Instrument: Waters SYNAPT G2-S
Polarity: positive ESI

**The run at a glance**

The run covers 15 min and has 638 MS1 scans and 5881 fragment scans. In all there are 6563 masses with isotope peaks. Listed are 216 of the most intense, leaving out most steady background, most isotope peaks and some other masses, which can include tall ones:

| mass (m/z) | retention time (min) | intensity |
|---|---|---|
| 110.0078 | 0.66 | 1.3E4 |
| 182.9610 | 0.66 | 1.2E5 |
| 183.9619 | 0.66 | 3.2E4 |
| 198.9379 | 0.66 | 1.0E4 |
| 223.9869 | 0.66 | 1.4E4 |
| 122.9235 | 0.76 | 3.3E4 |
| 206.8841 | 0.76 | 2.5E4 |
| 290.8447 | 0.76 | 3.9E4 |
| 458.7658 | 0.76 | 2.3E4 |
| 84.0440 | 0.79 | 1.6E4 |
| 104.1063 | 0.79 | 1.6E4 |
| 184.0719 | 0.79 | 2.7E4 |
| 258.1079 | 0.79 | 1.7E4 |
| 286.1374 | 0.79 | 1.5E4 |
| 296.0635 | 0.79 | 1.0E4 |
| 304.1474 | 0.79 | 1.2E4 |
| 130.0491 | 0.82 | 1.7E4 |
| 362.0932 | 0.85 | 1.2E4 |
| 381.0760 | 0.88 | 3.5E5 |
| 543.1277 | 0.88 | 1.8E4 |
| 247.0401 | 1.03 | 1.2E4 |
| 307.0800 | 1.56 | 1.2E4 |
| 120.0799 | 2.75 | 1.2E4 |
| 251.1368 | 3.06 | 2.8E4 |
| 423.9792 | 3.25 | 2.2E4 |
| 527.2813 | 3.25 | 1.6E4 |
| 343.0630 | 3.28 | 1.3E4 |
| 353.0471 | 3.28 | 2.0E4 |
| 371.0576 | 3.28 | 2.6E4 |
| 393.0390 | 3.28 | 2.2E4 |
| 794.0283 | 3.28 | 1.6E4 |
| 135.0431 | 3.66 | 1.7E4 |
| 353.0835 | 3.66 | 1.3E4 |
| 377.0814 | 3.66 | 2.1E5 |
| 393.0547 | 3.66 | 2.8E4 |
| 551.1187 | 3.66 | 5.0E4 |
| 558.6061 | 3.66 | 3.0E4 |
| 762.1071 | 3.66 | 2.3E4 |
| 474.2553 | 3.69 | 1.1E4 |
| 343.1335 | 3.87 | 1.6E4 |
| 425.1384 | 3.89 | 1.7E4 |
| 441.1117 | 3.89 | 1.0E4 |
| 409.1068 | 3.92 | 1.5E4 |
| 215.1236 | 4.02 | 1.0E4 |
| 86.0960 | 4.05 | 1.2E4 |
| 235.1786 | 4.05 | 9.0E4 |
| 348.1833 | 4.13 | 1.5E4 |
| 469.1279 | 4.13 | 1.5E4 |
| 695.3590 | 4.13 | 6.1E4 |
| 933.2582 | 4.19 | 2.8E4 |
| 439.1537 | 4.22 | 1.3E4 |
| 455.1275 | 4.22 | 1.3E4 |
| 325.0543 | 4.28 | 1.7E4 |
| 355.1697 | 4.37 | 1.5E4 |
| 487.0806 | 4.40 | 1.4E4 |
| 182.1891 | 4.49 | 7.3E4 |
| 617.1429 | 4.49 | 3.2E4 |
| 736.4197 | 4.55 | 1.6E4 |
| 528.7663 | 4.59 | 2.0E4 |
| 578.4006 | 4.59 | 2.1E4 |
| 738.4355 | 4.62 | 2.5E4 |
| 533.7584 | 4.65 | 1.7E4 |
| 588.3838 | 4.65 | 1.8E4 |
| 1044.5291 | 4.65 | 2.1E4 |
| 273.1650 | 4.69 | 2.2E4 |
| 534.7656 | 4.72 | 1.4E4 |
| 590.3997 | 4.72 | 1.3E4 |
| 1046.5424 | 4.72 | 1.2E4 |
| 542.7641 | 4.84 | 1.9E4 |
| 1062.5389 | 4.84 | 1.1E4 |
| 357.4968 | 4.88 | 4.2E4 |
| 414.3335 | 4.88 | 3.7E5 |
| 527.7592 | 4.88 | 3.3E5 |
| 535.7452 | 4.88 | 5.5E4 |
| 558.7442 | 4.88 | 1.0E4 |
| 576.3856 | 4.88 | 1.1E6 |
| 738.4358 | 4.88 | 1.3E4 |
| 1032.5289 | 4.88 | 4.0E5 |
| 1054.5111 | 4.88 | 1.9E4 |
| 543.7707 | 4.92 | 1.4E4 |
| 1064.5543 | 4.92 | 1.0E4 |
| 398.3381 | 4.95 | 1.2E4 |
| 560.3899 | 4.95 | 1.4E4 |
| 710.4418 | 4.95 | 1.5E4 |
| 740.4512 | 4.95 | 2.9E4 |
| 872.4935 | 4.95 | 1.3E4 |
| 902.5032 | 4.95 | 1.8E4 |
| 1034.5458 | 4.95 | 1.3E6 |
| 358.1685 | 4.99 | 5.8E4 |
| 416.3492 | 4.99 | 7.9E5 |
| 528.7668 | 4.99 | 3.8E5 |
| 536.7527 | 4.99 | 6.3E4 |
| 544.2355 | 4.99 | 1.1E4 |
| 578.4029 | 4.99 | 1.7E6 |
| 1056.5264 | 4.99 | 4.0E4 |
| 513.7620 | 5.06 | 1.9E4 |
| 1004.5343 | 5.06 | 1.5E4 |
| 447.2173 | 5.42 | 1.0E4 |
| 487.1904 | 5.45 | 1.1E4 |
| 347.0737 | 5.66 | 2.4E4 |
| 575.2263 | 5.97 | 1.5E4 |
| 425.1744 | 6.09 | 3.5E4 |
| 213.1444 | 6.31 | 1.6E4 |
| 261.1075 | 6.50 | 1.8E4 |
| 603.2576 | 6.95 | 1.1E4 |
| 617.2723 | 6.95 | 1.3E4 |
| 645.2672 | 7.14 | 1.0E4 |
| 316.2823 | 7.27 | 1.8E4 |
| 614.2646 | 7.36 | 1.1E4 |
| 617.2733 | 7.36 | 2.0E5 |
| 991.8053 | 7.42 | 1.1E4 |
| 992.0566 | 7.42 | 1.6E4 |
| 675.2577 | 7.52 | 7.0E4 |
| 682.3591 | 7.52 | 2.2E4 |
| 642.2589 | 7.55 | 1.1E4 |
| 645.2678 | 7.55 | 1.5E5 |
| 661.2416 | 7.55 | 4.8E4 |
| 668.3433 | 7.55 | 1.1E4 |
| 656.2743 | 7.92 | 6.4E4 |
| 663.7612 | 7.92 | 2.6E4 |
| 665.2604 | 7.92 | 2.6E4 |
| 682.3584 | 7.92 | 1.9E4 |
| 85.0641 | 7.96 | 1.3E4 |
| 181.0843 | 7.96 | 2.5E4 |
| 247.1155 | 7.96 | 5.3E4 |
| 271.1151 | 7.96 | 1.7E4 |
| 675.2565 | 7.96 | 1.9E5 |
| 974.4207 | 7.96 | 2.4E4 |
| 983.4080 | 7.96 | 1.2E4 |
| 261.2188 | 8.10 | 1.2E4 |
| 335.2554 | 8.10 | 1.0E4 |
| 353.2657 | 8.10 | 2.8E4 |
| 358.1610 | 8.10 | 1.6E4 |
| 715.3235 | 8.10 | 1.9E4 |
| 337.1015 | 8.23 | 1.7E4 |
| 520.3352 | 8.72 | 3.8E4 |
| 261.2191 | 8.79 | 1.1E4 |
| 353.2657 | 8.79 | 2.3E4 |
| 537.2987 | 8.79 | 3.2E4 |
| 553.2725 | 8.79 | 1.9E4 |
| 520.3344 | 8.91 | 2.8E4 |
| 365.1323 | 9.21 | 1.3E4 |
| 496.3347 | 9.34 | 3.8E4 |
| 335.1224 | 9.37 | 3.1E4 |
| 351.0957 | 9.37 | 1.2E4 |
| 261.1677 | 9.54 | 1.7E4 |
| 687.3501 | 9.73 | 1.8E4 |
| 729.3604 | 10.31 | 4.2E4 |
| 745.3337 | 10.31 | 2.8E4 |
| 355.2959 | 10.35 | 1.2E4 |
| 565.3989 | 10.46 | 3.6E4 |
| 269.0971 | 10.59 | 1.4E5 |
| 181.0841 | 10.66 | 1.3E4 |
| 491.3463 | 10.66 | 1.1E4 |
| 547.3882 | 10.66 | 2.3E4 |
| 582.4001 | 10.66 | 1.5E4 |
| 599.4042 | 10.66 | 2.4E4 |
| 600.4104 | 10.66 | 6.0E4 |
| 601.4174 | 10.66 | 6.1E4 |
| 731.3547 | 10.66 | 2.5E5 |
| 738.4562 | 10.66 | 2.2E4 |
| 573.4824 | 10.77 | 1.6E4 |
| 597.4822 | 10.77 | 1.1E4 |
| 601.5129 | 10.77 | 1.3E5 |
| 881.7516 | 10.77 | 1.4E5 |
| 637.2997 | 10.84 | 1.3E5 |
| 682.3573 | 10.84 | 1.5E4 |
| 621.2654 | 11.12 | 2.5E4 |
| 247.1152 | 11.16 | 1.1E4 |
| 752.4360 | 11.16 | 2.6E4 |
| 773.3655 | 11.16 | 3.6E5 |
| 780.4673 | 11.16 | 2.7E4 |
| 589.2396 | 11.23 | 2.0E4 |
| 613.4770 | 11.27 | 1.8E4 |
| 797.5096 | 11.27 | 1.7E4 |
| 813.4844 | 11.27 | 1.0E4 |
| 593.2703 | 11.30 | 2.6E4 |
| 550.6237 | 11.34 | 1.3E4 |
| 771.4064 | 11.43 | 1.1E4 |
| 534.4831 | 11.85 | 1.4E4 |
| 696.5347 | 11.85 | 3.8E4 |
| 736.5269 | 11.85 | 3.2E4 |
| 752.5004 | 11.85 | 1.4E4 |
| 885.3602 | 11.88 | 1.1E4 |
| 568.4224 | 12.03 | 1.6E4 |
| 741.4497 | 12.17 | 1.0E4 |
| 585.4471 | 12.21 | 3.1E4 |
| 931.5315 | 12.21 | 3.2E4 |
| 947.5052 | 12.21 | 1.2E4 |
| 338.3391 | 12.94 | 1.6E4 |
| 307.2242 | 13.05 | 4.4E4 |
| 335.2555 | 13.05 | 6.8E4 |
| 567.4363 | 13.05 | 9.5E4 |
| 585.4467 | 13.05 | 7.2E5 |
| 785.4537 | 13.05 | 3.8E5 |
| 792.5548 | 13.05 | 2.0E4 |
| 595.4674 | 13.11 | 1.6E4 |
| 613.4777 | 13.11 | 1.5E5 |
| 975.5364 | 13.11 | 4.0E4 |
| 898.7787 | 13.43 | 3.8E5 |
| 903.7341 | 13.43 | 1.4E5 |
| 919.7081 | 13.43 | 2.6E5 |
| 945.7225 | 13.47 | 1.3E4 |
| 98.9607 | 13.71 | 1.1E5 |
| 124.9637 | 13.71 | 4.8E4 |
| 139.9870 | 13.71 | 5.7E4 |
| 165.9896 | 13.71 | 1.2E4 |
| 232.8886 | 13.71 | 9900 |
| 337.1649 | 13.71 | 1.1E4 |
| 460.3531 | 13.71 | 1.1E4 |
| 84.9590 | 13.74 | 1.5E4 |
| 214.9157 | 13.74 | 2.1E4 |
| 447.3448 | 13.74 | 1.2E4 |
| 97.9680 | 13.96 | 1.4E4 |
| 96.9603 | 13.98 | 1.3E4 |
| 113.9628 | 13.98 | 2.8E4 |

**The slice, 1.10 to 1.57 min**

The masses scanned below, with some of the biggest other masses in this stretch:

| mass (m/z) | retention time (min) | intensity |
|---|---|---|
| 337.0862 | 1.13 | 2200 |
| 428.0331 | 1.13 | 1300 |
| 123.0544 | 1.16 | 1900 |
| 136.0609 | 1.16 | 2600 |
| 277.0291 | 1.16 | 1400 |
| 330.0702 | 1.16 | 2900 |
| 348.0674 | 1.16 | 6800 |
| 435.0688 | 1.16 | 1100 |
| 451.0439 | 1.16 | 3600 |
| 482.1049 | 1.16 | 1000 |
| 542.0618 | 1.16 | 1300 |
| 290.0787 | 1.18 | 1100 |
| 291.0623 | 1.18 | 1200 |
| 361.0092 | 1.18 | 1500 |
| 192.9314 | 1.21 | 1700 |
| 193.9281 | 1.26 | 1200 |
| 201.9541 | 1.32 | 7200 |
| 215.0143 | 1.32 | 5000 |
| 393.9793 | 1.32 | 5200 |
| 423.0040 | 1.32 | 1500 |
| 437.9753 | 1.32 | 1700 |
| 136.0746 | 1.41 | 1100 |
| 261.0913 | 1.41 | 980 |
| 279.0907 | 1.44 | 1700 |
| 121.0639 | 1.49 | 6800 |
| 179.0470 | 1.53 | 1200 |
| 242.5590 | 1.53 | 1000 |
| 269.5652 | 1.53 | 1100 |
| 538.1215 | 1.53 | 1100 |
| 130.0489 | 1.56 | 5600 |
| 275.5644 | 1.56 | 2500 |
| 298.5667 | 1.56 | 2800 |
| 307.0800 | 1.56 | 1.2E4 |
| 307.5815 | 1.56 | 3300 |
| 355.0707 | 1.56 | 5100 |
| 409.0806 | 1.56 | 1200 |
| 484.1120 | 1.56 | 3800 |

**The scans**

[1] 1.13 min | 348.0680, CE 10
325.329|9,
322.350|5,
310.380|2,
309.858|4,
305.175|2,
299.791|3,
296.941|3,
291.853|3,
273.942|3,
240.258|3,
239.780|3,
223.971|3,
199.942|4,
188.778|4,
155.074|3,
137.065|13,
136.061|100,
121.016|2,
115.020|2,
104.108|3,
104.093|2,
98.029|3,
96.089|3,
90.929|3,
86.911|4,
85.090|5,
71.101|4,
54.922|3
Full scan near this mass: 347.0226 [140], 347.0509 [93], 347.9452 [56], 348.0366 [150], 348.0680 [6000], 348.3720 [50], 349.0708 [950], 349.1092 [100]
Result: Best ion formula, uncertain: C10H15N5O7P+. Estimated probability 0.69.

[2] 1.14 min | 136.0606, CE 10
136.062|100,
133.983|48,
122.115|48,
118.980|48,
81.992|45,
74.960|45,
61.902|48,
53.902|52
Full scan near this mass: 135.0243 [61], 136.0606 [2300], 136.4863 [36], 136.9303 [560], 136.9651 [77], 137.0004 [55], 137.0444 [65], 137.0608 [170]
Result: Appears at about the same time as scan 1, which has this ion among its fragments, so it may be a piece broken off in the ion source. From this scan alone: Best ion formula, uncertain: C5H6N5+. May be an in-source fragment. Some main peaks are unassigned, so the spectrum may be mixed.

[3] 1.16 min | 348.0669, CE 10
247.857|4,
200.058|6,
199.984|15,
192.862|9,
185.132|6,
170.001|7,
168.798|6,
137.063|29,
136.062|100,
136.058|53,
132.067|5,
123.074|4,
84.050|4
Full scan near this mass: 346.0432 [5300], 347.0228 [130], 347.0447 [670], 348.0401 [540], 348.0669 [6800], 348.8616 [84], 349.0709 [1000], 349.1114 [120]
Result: Tentatively adenosine 5'-monophosphate, Nc1ncnc2c1ncn2C1OC(COP(=O)(O)O)C(O)C1O or a related isomer (C10H14N5O7P, [M+H]+). Estimated probability 0.61. Class: Purine nucleotides.
Ranked candidates for C10H14N5O7P [M+H]+: adenosine 5'-monophosphate, Nc1ncnc2c1ncn2C1OC(COP(=O)(O)O)C(O)C1O 0.44; 2'-Adenylic acid, Nc1ncnc2c1ncn2C1OC(CO)C(O)C1OP(=O)(O)O 0.04; 3'-AMP, Nc1ncnc2c1ncn2C1OC(CO)C(OP(=O)(O)O)C1O 0.03; not listed 0.49
Assigned peaks: 199.984: C5H3N3O4P+

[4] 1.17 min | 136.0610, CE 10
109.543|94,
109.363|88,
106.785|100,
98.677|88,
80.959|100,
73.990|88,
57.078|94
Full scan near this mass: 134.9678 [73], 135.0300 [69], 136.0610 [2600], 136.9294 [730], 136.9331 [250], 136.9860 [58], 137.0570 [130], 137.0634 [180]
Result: Appears at about the same time as scan 3, which has this ion among its fragments, so it may be a piece broken off in the ion source. From this scan alone: Best ion formula, uncertain: C5H6N5+. May be an in-source fragment. Some main peaks are unassigned, so the spectrum may be mixed.

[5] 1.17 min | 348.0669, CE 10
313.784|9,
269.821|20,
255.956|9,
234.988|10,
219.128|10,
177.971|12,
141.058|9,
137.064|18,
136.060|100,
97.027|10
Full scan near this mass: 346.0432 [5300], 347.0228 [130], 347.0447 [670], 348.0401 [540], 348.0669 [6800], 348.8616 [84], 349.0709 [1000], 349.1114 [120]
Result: C10H15N5O7P+; most likely C10H14N5O7P as [M+H]+. No structure assigned. Estimated probability 0.79.
Ranked candidates for C10H14N5O7P [M+H]+: adenosine 5'-monophosphate, Nc1ncnc2c1ncn2C1OC(COP(=O)(O)O)C(O)C1O 0.29; 2'-Adenylic acid, Nc1ncnc2c1ncn2C1OC(CO)C(O)C1OP(=O)(O)O 0.07; Alpha-adenosine monophosphate, Nc1ncnc2ncn(C3OC(COP(=O)(O)O)C(O)C3O)c12 0.04; N=c1ncn(C2OC(COP(=O)(O)O)C(O)C2O)c2nc[nH]c12 0.03; not listed 0.57
Assigned peaks: 136.060: C4H10NO4+

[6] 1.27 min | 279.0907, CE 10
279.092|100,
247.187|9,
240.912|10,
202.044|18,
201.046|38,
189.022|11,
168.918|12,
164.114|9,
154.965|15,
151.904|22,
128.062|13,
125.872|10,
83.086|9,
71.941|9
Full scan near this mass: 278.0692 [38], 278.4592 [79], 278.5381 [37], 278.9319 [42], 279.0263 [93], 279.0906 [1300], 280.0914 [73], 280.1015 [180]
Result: [M+H]+ of C18H15OP; best candidate, uncertain: Triphenylphosphine oxide, O=P(c1ccccc1)(c1ccccc1)c1ccccc1.

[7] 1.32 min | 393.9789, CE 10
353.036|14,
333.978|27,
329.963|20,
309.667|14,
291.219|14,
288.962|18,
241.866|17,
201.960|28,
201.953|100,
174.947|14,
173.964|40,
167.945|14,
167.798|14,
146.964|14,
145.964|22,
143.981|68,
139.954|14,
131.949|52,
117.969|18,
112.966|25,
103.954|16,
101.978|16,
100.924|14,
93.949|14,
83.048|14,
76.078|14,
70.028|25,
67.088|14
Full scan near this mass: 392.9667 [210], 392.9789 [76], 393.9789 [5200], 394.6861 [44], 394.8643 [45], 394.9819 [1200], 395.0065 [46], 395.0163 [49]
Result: Precursor loses CH2O2 + H2O to 329.963.

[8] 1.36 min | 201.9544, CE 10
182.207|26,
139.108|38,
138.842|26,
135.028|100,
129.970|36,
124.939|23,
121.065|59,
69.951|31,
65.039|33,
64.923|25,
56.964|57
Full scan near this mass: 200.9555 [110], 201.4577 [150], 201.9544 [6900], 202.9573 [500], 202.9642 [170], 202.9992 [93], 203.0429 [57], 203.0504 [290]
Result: No confident match or formula.

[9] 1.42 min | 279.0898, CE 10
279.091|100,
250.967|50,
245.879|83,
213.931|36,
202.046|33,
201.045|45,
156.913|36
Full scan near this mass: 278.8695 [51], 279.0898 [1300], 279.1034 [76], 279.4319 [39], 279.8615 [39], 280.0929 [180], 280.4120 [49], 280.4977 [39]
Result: Composition C18H16OP+; not identified further. This scan alone may not settle the call. Some main peaks are unassigned, so the spectrum may be mixed.

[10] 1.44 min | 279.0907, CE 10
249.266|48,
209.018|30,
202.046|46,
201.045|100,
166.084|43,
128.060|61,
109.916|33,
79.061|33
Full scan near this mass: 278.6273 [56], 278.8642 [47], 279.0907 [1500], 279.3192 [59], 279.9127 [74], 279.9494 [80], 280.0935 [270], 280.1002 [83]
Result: [M+H]+ of C18H15OP; best candidate, uncertain: Triphenylphosphine oxide, O=P(c1ccccc1)(c1ccccc1)c1ccccc1. Some main peaks are unassigned, so the spectrum may be mixed.

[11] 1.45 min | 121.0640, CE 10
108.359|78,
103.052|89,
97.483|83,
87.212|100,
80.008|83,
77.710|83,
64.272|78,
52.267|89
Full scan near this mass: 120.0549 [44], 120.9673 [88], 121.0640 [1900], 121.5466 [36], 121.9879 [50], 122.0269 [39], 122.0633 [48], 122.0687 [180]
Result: Composition C8H9O+; not identified further. This scan alone may not settle the call. Some main peaks are unassigned, so the spectrum may be mixed.

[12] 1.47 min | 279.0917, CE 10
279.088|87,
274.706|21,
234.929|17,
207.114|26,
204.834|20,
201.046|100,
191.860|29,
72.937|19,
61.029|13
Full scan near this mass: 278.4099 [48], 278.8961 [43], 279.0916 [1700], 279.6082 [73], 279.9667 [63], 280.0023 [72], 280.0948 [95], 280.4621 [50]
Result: Precursor loses C6H6 to 201.046.

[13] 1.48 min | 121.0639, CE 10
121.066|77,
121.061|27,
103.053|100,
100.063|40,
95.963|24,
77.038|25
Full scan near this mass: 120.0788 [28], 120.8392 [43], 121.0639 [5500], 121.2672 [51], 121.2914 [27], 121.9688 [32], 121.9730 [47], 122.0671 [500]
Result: Composition C8H9O+; not identified further. Estimated probability 0.97.
Assigned peaks: 121.066: precursor; 103.053: C8H7+; 77.038: C6H5+

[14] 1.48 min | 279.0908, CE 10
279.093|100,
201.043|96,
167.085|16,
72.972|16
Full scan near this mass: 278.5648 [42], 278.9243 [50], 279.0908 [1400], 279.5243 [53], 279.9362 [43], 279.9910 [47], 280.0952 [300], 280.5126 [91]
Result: Composition C18H16OP+; not identified further. This scan alone may not settle the call.

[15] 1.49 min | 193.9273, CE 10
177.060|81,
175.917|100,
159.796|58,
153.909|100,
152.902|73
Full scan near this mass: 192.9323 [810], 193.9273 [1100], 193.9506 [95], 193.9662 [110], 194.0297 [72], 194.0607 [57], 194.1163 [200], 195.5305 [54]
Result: Likely inorganic or metal-containing ion. This scan alone may not settle the call. Estimated probability 0.78.

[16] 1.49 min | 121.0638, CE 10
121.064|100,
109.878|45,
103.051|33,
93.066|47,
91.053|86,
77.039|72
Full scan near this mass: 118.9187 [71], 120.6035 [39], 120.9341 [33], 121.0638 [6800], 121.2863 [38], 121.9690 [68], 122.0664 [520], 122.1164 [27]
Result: Composition C8H9O+; not identified further. Estimated probability 1.00.
Assigned peaks: 121.064: precursor; 91.053: C7H7+; 77.039: C6H5+

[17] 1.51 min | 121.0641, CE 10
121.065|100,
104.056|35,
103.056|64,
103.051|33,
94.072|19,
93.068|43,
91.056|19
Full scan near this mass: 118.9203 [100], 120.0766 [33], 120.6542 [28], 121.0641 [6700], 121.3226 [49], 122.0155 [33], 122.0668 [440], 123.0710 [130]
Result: Composition C8H9O+; not identified further. This scan alone may not settle the call.

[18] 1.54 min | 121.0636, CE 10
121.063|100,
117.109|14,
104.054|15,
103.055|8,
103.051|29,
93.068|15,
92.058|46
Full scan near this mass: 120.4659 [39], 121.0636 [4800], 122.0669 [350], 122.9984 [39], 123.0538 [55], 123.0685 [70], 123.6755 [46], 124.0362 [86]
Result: Best ion formula, uncertain: C8H9O+.

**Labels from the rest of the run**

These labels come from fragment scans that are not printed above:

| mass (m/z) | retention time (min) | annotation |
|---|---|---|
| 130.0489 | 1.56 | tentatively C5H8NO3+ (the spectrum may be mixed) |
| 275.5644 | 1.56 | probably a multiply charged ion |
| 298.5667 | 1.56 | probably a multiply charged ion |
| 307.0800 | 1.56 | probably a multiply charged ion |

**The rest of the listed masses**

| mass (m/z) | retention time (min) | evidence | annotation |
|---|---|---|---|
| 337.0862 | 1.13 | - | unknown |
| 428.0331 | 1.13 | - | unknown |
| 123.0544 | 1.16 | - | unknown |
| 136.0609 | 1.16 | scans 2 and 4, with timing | C5H6N5+, probably an in-source fragment of the molecule that gives 348.0674 (tentatively adenosine 5'-monophosphate or an isomer) |
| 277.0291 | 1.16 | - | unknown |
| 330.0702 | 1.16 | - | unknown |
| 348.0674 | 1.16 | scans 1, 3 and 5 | tentatively adenosine 5'-monophosphate or an isomer, C10H14N5O7P [M+H]+ |
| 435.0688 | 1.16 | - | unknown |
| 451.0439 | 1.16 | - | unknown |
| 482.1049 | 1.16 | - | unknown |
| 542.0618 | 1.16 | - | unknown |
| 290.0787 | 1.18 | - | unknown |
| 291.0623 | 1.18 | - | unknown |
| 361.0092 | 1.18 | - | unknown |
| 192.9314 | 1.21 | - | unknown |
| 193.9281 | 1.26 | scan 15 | probably an inorganic or metal-containing ion |
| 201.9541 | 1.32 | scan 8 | unknown |
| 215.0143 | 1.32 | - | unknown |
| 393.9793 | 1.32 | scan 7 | unknown |
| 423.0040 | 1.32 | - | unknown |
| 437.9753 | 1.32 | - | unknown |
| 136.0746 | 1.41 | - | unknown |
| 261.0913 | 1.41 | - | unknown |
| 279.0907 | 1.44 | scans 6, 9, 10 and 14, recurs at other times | tentatively Triphenylphosphine oxide, C18H15OP [M+H]+, usually a lab contaminant (perhaps background, or a peak's tail) |
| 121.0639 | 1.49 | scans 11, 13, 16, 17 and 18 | probably C8H9O+ (the spectrum may be mixed) |
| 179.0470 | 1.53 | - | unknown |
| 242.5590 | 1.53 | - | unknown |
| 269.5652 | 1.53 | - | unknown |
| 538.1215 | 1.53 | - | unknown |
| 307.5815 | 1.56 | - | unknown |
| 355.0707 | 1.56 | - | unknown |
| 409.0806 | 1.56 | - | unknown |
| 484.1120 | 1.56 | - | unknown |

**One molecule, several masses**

- At 1.16 min, 2 masses probably come from one molecule, tentatively adenosine 5'-monophosphate or an isomer (C10H14N5O7P): 348.0674 [M+H]+ and 136.0609 fragment.